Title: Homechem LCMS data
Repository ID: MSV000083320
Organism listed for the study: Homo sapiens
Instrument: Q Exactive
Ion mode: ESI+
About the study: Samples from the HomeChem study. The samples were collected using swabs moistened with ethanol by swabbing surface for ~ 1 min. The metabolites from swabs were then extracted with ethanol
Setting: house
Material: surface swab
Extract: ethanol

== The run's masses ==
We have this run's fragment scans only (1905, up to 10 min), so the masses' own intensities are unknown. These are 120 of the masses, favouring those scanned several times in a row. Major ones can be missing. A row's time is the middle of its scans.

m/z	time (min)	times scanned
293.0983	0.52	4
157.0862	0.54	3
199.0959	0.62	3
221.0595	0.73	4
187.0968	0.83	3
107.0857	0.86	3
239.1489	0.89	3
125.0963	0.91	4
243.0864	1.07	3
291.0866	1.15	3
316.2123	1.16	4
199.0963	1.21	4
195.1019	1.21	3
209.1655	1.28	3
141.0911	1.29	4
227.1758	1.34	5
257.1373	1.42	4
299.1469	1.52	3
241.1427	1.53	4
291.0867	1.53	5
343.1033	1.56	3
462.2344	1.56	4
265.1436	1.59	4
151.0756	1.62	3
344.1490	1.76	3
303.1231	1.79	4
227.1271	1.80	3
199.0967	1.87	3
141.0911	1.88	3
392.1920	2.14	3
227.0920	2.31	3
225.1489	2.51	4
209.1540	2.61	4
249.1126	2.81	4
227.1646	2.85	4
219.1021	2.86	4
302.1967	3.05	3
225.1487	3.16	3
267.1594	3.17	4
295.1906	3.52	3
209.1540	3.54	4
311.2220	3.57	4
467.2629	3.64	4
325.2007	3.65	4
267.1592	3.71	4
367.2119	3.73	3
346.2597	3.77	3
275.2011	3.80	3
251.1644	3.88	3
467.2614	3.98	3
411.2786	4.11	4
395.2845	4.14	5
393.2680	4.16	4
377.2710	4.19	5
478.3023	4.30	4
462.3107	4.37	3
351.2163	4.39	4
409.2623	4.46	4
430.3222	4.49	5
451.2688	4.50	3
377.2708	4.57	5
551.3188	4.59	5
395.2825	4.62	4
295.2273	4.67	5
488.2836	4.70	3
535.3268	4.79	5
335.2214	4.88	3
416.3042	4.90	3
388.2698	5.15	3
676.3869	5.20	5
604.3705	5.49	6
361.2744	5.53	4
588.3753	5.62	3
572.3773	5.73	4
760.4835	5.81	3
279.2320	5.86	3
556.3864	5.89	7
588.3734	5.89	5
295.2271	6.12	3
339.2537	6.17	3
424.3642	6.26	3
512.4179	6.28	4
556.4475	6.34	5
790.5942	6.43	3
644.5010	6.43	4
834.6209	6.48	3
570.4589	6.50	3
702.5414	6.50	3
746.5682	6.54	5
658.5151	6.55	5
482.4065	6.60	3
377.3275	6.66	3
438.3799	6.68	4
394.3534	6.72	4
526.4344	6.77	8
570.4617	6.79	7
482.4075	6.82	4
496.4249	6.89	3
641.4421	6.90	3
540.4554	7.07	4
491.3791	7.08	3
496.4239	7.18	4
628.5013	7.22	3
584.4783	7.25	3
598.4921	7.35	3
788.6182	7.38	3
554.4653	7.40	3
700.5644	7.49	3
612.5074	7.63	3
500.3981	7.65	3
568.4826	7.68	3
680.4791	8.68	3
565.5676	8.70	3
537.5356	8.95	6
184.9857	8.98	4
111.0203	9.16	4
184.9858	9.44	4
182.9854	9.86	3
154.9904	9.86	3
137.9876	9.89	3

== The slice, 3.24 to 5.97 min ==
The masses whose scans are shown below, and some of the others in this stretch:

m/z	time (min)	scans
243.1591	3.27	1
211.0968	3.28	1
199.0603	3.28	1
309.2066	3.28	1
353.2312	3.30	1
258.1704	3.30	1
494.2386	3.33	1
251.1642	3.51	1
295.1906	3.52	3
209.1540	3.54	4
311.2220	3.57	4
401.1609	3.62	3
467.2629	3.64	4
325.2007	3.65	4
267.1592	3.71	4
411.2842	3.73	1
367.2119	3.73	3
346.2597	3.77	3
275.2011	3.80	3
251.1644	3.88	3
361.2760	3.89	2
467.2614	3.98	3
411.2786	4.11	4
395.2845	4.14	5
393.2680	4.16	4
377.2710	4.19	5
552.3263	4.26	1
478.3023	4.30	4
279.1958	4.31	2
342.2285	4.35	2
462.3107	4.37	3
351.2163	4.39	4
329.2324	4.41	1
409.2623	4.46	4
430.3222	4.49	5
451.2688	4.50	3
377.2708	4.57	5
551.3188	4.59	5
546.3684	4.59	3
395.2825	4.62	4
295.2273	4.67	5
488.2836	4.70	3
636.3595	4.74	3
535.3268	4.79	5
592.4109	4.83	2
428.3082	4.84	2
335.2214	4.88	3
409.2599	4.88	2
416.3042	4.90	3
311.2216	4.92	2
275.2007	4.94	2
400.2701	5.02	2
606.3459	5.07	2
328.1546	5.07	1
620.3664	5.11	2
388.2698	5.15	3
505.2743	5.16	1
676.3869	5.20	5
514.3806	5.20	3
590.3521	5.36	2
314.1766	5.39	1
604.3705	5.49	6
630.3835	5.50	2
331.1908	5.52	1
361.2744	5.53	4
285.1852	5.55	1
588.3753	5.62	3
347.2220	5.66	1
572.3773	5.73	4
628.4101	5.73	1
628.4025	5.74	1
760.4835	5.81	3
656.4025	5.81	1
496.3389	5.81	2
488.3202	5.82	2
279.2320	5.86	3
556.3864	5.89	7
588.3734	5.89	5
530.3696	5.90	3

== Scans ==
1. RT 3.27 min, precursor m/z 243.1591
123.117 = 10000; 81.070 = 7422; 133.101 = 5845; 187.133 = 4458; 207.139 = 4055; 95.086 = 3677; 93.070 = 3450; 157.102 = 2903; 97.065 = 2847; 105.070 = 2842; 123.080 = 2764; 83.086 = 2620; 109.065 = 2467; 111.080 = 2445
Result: Ion formula C13H23O4+; adduct and structure open. (p = 1.00).
Annotated peaks:
- 207.139 C13H19O2+ (2 H2O lost)
- 187.133 C10H19O3+ (C3H4O lost)
- 157.102 C12H13+
- 123.117 C9H15+ (C4H8O4 lost)
- 111.080 C7H11O+ (C6H12O3 lost)
- 109.065 C7H9O+ (C6H14O3 lost)
- 105.070 C8H9+
- 97.065 C6H9O+ (C7H14O3 lost)
- 95.086 C7H11+ (C6H12O4 lost)
- 93.070 C7H9+ (C6H14O4 lost)
- 83.086 C6H11+ (C7H12O4 lost)
- 81.070 C6H9+ (C7H14O4 lost)

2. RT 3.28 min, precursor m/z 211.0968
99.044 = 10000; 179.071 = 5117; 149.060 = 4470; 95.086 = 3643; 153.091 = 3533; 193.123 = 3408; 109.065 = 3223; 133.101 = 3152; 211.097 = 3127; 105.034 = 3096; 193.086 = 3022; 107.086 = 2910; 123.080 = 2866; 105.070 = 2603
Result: Ion formula C11H15O4+; adduct and structure open. (p = 1.00).
Annotated peaks:
- 211.097 C11H15O4+ precursor
- 193.086 C11H13O3+ (H2O lost)
- 179.071 C10H11O3+ (CH4O lost)
- 153.091 C9H13O2+ (C2H2O2 lost)
- 149.060 C9H9O2+ (C2H6O2 lost)
- 109.065 C7H9O+ (C4H6O3 lost)
- 107.086 C8H11+ (C3H4O4 lost)
- 105.070 C8H9+ (C3H6O4 lost)
- 105.034 C7H5O+ (C4H10O3 lost)
- 99.044 C5H7O2+ (C6H8O2 lost)
- 95.086 C7H11+ (C4H4O4 lost)

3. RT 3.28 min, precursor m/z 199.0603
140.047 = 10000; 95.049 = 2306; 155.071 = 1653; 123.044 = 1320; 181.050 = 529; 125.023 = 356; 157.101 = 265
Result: C9H10O5, seen as [M+H]+. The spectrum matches Syringic acid, O=C(O)c1cc(OC)c(O)c(OC)c1 (MSI level 2).
Annotated peaks:
- 181.050 C9H9O4+ (H2O lost)
- 155.071 C8H11O3+ (CO2 lost)
- 140.047 C7H8O3+•
- 125.023 C6H5O3+ (C3H6O2 lost)
- 123.044 C7H7O2+ (C2H4O3 lost)
- 95.049 C6H7O+ (C3H4O4 lost)

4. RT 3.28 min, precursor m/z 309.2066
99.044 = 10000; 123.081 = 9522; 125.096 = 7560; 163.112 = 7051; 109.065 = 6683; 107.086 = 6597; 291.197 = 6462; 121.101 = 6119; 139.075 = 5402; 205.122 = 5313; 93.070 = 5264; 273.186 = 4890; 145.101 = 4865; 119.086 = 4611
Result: Ion formula C18H29O4+; adduct and structure open. (p = 0.99).
Annotated peaks:
- 291.197 C18H27O3+ (H2O lost)
- 273.186 C18H25O2+ (2 H2O lost)
- 205.122 C13H17O2+ (C5H12O2 lost)
- 163.112 C11H15O+ (C7H14O3 lost)
- 145.101 C11H13+ (C7H16O4 lost)
- 139.075 C8H11O2+ (C10H18O2 lost)
- 119.086 C9H11+ (C9H18O4 lost)
- 109.065 C7H9O+
- 107.086 C8H11+
- 99.044 C5H7O2+
- 93.070 C7H9+

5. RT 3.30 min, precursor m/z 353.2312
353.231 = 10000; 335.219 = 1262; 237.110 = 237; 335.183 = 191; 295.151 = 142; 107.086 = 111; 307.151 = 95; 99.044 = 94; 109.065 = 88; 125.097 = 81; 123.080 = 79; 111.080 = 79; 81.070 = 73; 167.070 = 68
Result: Likely formula C18H34O5 ([M+Na]+, ion C18H34NaO5+). (p = 0.95).
Annotated peaks:
- 353.231 C18H34NaO5+ precursor
- 335.219 C18H32NaO4+ (H2O lost)
- 295.151 C14H24NaO5+ (C4H10 lost)
- 237.110 C11H18NaO4+ (C7H16O lost)
- 167.070 C9H11O3+
- 111.080 C7H11O+
- 109.065 C7H9O+
- 107.086 C8H11+
- 99.044 C5H7O2+
- 81.070 C6H9+

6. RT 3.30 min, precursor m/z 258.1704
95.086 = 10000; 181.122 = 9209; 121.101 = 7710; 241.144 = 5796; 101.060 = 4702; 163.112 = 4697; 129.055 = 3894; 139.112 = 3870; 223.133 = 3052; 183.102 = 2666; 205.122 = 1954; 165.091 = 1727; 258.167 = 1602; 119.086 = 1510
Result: Ion formula C13H24NO4+; adduct and structure open. (p = 1.00).
Annotated peaks:
- 241.144 C13H21O4+ (NH3 lost)
- 223.133 C13H19O3+ (H2O + NH3 lost)
- 205.122 C13H17O2+ (2 H2O + NH3 lost)
- 183.102 C10H15O3+ (C3H9NO lost)
- 181.122 C11H17O2+ (C2H7NO2 lost)
- 165.091 C10H13O2+
- 163.112 C11H15O+
- 139.112 C9H15O+ (C4H9NO3 lost)
- 129.055 C6H9O3+ (C7H15NO lost)
- 119.086 C9H11+
- 101.060 C5H9O2+ (C8H15NO2 lost)
- 95.086 C7H11+ (C6H13NO4 lost)

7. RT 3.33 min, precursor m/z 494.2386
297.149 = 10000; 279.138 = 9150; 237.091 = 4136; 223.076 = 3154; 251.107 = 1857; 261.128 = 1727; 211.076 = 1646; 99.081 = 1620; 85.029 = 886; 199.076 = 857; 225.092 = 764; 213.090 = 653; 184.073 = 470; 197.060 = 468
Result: Likely formula C25H32O9 ([M+NH4]+, ion C25H36NO9+). (p = 0.97).
Annotated peaks:
- 297.149 C19H21O3+ (C6H15NO6 lost)
- 261.128 C19H17O+
- 251.107 C17H15O2+
- 237.091 C16H13O2+
- 225.092 C15H13O2+
- 223.076 C15H11O2+
- 213.090 C14H13O2+
- 211.076 C14H11O2+
- 199.076 C13H11O2+
- 197.060 C13H9O2+
- 99.081 C6H11O+
- 85.029 C4H5O2+

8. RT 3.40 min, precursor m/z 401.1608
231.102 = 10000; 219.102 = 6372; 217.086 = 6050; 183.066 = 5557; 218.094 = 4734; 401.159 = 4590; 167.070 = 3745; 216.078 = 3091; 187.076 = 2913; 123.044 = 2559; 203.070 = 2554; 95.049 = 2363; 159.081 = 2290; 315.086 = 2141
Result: Ion formula C22H25O7+; adduct and structure open. (p = 1.00).
Annotated peaks:
- 401.159 C22H25O7+ precursor
- 315.086 C17H15O6+ (C5H10O lost)
- 231.102 C14H15O3+ (C8H10O4 lost)
- 219.102 C13H15O3+ (C9H10O4 lost)
- 218.094 C13H14O3+•
- 217.086 C13H13O3+ (C9H12O4 lost)
- 216.078 C13H12O3+•
- 203.070 C12H11O3+ (C10H14O4 lost)
- 187.076 C12H11O2+
- 183.066 C9H11O4+
- 167.070 C9H11O3+
- 159.081 C11H11O+
- 123.044 C7H7O2+
- 95.049 C6H7O+
Candidates for C22H26O8 [M+H-H2O]+, with the chance of each:
- 7% COc1cc2c(c(OC)c1O)C1c3c(cc(OC)c(O)c3OC)OCC(C2)C1CO
- 5% syringaresinol, COc1cc(C2OCC3C(c4cc(OC)c(O)c(OC)c4)OCC23)cc(OC)c1O
- 88% not listed

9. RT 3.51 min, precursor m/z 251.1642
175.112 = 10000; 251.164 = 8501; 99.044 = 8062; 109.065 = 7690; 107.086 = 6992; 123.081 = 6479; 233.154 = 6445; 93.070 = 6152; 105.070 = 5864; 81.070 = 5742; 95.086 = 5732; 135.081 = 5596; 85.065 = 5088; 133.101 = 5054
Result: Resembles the [M+H]+ spectrum of 8-[3-oxo-2-[(E)-pent-2-enyl]cyclopenten-1-yl]octanoic acid (CCC=CCC1=C(CCCCCCCC(=O)O)CCC1=O, m/z 293.2111); the precursor differs by -C3H6. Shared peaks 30, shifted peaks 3. That gives C15H22O3 ([M+H]+). The link is tentative.
Annotated peaks:
- 251.164 C15H23O3+ precursor
- 233.154 C15H21O2+ (H2O lost)
- 175.112 C12H15O+ (C3H8O2 lost)
- 109.065 C7H9O+ (C8H14O2 lost)
- 107.086 C8H11+ (C7H12O3 lost)
- 105.070 C8H9+ (C7H14O3 lost)
- 95.086 C7H11+ (C8H12O3 lost)
- 93.070 C7H9+ (C8H14O3 lost)
- 81.070 C6H9+ (C9H14O3 lost)

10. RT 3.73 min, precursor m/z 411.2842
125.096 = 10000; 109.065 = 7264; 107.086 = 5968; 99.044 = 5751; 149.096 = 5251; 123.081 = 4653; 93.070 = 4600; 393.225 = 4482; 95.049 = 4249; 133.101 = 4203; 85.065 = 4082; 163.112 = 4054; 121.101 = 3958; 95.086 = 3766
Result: Fragments with one fitting formula: 163.112 C11H15O+, 149.096 C10H13O+, 109.065 C7H9O+, 107.086 C8H11+, 99.044 C5H7O2+, 95.086 C7H11+, 95.049 C6H7O+, 93.070 C7H9+, 85.065 C5H9O+. Tentative formulas, best first: C22H39N2O5+, score 0.13. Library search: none.

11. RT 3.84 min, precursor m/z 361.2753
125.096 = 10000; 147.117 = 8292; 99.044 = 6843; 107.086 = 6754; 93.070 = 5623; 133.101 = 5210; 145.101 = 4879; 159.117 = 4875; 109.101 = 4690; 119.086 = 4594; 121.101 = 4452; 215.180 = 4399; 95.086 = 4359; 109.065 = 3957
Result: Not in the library, but it fragments like Dihydrotestosterone (CC12CCC3C(CCC4CC(=O)CCC43C)C1CCC2O) offset by +70.0419 = +C4H6O. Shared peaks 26, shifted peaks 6. So [M+H]+ of C23H36O3. The link is tentative.
Annotated peaks:
- 215.180 C16H23+ (C7H14O3 lost)
- 159.117 C12H15+
- 147.117 C11H15+
- 145.101 C11H13+
- 119.086 C9H11+
- 109.101 C8H13+
- 107.086 C8H11+
- 95.086 C7H11+
- 93.070 C7H9+

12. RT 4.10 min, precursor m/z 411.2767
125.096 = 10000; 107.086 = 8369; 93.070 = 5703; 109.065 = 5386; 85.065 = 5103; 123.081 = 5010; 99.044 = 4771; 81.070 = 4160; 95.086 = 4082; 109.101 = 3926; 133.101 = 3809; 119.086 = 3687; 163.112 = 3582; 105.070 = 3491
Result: Best ion formula, uncertain: C23H39O6+. Another ion of the same compound would help confirm this. (p = 0.76).
Annotated peaks:
- 163.112 C11H15O+
- 119.086 C9H11+
- 109.101 C8H13+
- 109.065 C7H9O+
- 107.086 C8H11+
- 105.070 C8H9+
- 99.044 C5H7O2+
- 95.086 C7H11+
- 93.070 C7H9+
- 85.065 C5H9O+
- 81.070 C6H9+

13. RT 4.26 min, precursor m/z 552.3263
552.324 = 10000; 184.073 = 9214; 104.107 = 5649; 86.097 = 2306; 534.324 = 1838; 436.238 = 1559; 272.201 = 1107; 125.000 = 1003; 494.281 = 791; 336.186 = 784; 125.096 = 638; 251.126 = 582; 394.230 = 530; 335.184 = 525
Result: Fragments with one fitting formula: 104.107 C5H14NO+, 86.097 C5H12N+. Possible markers: 104.107 (choline). No formula scored well. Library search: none.

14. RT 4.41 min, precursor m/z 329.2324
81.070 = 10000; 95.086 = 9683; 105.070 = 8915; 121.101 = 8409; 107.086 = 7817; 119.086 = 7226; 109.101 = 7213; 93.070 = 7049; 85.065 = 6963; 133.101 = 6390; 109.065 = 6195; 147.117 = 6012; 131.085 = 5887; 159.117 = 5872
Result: Best ion formula, uncertain: C18H33O5+. (p = 0.88).
Annotated peaks:
- 159.117 C12H15+
- 147.117 C11H15+
- 131.085 C10H11+
- 119.086 C9H11+
- 109.101 C8H13+
- 109.065 C7H9O+
- 107.086 C8H11+
- 105.070 C8H9+
- 95.086 C7H11+
- 93.070 C7H9+
- 85.065 C5H9O+
- 81.070 C6H9+

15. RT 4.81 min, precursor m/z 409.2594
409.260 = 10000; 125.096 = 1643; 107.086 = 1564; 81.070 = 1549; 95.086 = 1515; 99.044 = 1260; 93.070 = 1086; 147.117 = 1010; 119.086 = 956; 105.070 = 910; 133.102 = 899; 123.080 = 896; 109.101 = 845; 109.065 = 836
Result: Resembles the [M+H]+ spectrum of 5-(4-acetyloxy-3-hydroxy-2,5,5,8a-tetramethyl-3,4,4a,6,7,8-hexahydronaphthalen-1-yl)-3-methylpentanoic acid (CC(=O)OC1C(O)C(C)=C(CCC(C)CC(=O)O)C2(C)CCCC(C)(C)C12, m/z 381.2636); the precursor differs by +CO. (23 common, 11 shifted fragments) That gives C23H36O6 ([M+H]+). Treat the relationship as a lead only.
Annotated peaks:
- 409.260 C23H37O6+ precursor
- 147.117 C11H15+
- 119.086 C9H11+
- 109.101 C8H13+
- 109.065 C7H9O+
- 107.086 C8H11+
- 105.070 C8H9+
- 99.044 C5H7O2+
- 95.086 C7H11+
- 93.070 C7H9+
- 81.070 C6H9+

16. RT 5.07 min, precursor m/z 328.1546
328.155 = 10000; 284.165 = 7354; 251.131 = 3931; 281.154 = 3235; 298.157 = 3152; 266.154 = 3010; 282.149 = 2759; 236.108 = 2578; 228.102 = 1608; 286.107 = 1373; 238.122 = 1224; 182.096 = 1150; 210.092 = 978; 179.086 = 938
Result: Likely formula C19H21NO4 ([M+H]+, ion C19H22NO4+). (p = 0.84).
Annotated peaks:
- 328.155 C19H22NO4+ precursor
- 286.107 C16H16NO4+ (C3H6 lost)
- 284.165 C18H22NO2+ (CO2 lost)
- 282.149 C18H20NO2+ (CH2O2 lost)
- 266.154 C18H20NO+ (CH2O3 lost)
- 251.131 C17H17NO+•
- 236.108 C16H14NO+ (C3H8O3 lost)
- 228.102 C14H14NO2+ (C5H8O2 lost)
- 210.092 C14H12NO+ (C5H10O3 lost)
- 182.096 C13H12N+ (C6H10O4 lost)
- 179.086 C14H11+ (C5H11NO4 lost)

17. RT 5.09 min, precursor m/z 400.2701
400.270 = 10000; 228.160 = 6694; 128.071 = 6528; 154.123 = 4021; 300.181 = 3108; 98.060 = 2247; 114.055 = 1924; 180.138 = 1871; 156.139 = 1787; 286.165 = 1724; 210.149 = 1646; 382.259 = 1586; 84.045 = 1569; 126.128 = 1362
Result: Best ion formula, uncertain: C21H38NO6+. Another ion of the same compound would help confirm this. (p = 0.55).
Annotated peaks:
- 400.270 C21H38NO6+ precursor
- 382.259 C21H36NO5+ (H2O lost)
- 300.181 C15H26NO5+ (C6H12O lost)
- 286.165 C14H24NO5+ (C7H14O lost)
- 228.160 C12H22NO3+ (C9H16O3 lost)
- 210.149 C12H20NO2+ (C9H18O4 lost)
- 180.138 C11H18NO+
- 156.139 C9H18NO+
- 154.123 C9H16NO+
- 128.071 C6H10NO2+
- 126.128 C8H16N+
- 114.055 C5H8NO2+
- 98.060 C5H8NO+
- 84.045 C4H6NO+

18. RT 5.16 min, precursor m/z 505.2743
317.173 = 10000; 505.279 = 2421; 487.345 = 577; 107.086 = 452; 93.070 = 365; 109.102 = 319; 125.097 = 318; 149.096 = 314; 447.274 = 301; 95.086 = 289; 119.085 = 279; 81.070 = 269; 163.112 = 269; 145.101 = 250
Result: Likely formula C26H42O8 ([M+Na]+, ion C26H42NaO8+). (p = 0.94).
Annotated peaks:
- 505.279 C26H42NaO8+ precursor
- 317.173 C17H26NaO4+ (C9H16O4 lost)
- 107.086 C8H11+

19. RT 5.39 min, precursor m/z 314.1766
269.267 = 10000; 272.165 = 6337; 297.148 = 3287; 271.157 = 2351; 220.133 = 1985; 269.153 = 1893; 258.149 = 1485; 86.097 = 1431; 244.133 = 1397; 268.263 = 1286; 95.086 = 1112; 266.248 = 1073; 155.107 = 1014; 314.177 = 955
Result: Best ion formula, uncertain: C19H24NO3+. A better scan would help confirm this. (p = 0.57).
Annotated peaks:
- 314.177 C19H24NO3+ precursor
- 297.148 C19H21O3+ (NH3 lost)
- 272.165 C17H22NO2+ (C2H2O lost)
- 271.157 C17H21NO2+•
- 269.153 C18H21O2+ (CH3NO lost)
- 258.149 C16H20NO2+ (C3H4O lost)
- 244.133 C15H18NO2+ (C4H6O lost)
- 220.133 C13H18NO2+ (C6H6O lost)
- 155.107 C9H15O2+ (C10H9NO lost)
- 95.086 C7H11+
- 86.097 C5H12N+

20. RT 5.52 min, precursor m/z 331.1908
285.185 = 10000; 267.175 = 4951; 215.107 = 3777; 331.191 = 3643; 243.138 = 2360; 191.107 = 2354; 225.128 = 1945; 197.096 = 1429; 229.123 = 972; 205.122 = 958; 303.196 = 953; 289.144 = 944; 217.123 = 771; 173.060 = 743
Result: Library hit: carnosol; C20H26O4; [M+H]+; CC(C)c1cc2c(c(O)c1O)C13CCCC(C)(C)C1CC2OC3=O.
Annotated peaks:
- 331.191 C20H27O4+ precursor
- 303.196 C19H27O3+ (CO lost)
- 289.144 C17H21O4+ (C3H6 lost)
- 285.185 C19H25O2+ (CH2O2 lost)
- 267.175 C19H23O+ (CH2O2 + H2O lost)
- 243.138 C16H19O2+ (C4H8O2 lost)
- 229.123 C15H17O2+ (C5H10O2 lost)
- 225.128 C16H17O+ (C4H10O3 lost)
- 217.123 C14H17O2+ (C6H10O2 lost)
- 215.107 C14H15O2+ (C6H12O2 lost)
- 205.122 C13H17O2+ (C7H10O2 lost)
- 197.096 C14H13O+ (C6H14O3 lost)
- 191.107 C12H15O2+ (C8H12O2 lost)
- 173.060 C11H9O2+ (C9H18O2 lost)

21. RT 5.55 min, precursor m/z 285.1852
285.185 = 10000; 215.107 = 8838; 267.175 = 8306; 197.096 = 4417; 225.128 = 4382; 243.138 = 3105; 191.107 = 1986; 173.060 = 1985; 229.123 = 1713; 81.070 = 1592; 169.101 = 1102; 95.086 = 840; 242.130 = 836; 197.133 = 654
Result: Ion formula C19H25O2+; adduct and structure open. Possibly formed in the source. (p = 0.99).
Annotated peaks:
- 285.185 C19H25O2+ precursor
- 267.175 C19H23O+ (H2O lost)
- 243.138 C16H19O2+ (C3H6 lost)
- 229.123 C15H17O2+ (C4H8 lost)
- 225.128 C16H17O+ (C3H8O lost)
- 215.107 C14H15O2+ (C5H10 lost)
- 197.133 C15H17+ (C4H8O2 lost)
- 197.096 C14H13O+ (C5H12O lost)
- 191.107 C12H15O2+ (C7H10 lost)
- 173.060 C11H9O2+ (C8H16 lost)
- 169.101 C13H13+ (C6H12O2 lost)
- 95.086 C7H11+ (C12H14O2 lost)
- 81.070 C6H9+

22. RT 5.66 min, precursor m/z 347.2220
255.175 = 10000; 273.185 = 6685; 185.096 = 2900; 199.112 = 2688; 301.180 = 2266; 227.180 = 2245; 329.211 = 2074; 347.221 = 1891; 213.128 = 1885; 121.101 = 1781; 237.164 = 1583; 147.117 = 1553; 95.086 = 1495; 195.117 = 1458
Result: Ion formula C21H31O4+; adduct and structure open. (p = 0.99).
Annotated peaks:
- 347.221 C21H31O4+ precursor
- 329.211 C21H29O3+ (H2O lost)
- 301.180 C19H25O3+ (C2H6O lost)
- 273.185 C18H25O2+ (C3H6O2 lost)
- 255.175 C18H23O+ (C3H8O3 lost)
- 237.164 C18H21+
- 227.180 C17H23+ (C4H8O4 lost)
- 213.128 C15H17O+ (C6H14O3 lost)
- 199.112 C14H15O+ (C7H16O3 lost)
- 185.096 C13H13O+ (C8H18O3 lost)
- 147.117 C11H15+
- 95.086 C7H11+

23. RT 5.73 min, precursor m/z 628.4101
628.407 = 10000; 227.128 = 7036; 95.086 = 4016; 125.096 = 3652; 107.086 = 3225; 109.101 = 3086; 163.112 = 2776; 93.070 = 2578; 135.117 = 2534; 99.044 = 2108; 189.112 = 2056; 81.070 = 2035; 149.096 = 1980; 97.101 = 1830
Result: Fragments with one fitting formula: 163.112 C11H15O+, 149.096 C10H13O+, 135.117 C10H15+, 109.101 C8H13+, 107.086 C8H11+, 99.044 C5H7O2+, 97.101 C7H13+, 95.086 C7H11+, 93.070 C7H9+, 81.070 C6H9+. Tentative formulas, best first: C39H54N3O4+, score 0.11. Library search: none.

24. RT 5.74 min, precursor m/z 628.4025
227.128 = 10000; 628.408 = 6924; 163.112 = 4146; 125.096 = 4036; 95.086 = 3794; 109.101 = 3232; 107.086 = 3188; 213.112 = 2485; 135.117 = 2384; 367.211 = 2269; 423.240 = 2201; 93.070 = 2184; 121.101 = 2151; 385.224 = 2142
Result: Fragments with one fitting formula: 163.112 C11H15O+, 135.117 C10H15+, 109.101 C8H13+, 107.086 C8H11+, 95.086 C7H11+, 93.070 C7H9+. No formula scored well. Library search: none.

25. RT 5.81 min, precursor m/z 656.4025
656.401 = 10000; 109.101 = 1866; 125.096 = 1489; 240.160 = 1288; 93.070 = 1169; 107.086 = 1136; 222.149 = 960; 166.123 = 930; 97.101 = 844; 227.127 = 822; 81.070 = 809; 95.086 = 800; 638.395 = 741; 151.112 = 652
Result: Tentative formulas, best first: C34H58NO11+, score 0.84. If C34H58NO11+: assigned ions: 240.160 C13H22NO3+, 227.127 C12H19O4+, 222.149 C13H20NO2+, 166.123 C10H16NO+, 151.112 C10H15O+, 109.101 C8H13+, 107.086 C8H11+, 97.101 C7H13+, 95.086 C7H11+, 93.070 C7H9+, 81.070 C6H9+. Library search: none.

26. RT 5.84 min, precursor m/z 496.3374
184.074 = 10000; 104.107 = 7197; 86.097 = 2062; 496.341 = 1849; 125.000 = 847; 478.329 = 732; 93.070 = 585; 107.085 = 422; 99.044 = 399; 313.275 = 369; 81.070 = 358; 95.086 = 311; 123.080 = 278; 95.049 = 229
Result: Fragments with one fitting formula: 104.107 C5H14NO+, 93.070 C7H9+, 86.097 C5H12N+. Possible markers: 104.107 (choline). No formula scored well. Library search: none.

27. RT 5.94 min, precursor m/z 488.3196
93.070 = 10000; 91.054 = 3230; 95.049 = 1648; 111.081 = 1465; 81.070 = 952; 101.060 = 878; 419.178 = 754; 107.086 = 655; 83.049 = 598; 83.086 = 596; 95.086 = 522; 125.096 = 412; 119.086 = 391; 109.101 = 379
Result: Fragments with one fitting formula: 111.081 C7H11O+, 107.086 C8H11+, 101.060 C5H9O2+, 95.086 C7H11+, 95.049 C6H7O+, 93.070 C7H9+, 91.054 C7H7+, 83.086 C6H11+, 83.049 C5H7O+, 81.070 C6H9+. Possible markers: 91.054 (benzyl or tropylium). Tentative formulas, best first: C29H46NO3S+, score 0.34. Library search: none.

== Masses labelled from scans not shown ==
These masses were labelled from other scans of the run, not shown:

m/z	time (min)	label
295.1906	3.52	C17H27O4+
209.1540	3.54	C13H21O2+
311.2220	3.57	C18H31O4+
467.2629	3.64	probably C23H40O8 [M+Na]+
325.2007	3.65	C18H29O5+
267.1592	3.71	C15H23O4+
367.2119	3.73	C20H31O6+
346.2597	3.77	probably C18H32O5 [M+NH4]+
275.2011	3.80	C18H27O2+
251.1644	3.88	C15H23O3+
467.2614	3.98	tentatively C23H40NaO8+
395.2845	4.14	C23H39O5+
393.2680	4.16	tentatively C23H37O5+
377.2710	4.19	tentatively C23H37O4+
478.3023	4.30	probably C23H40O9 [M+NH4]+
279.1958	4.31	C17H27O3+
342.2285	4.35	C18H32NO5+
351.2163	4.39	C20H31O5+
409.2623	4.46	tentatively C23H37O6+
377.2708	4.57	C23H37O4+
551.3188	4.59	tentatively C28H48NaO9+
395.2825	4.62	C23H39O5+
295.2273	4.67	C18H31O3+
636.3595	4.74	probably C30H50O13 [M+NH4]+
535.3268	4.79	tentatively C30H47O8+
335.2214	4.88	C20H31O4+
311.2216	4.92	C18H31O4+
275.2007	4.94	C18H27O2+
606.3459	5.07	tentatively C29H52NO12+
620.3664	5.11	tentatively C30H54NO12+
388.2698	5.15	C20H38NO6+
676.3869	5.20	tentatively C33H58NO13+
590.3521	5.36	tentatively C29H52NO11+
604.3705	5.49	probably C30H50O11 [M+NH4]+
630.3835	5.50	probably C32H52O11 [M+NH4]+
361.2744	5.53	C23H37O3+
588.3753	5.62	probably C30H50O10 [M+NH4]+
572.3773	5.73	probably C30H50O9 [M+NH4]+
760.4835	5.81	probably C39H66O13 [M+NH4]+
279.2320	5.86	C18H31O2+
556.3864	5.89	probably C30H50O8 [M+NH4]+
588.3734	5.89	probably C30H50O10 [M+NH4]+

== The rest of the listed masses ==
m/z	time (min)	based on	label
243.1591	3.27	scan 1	C13H23O4+
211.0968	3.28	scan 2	C11H15O4+
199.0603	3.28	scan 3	putatively Syringic acid, C9H10O5 [M+H]+
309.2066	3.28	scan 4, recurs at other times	C18H29O4+ (perhaps background, or a peak's tail)
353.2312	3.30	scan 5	probably C18H34O5 [M+Na]+
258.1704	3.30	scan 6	C13H24NO4+
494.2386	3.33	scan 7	probably C25H32O9 [M+NH4]+
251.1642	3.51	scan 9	probably C15H22O3 [M+H]+
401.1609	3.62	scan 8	C22H25O7+
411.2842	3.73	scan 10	not assigned
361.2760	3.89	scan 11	probably C23H36O3 [M+H]+
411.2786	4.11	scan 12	tentatively C23H39O6+
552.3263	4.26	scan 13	not assigned
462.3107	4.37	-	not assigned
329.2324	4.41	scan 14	tentatively C18H33O5+
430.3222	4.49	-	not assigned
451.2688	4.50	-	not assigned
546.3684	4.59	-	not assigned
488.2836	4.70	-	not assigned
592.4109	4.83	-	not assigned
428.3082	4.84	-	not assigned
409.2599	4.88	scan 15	probably C23H36O6 [M+H]+
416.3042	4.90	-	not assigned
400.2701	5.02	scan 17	tentatively C21H38NO6+
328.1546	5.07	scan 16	probably C19H21NO4 [M+H]+
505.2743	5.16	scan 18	probably C26H42O8 [M+Na]+
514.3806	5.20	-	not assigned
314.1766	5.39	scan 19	tentatively C19H24NO3+
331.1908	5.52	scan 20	putatively carnosol, C20H26O4 [M+H]+
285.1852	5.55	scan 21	C19H25O2+
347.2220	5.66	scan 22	C21H31O4+
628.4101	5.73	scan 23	not assigned
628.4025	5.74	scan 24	not assigned
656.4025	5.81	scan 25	not assigned
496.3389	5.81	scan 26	not assigned
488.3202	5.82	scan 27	not assigned
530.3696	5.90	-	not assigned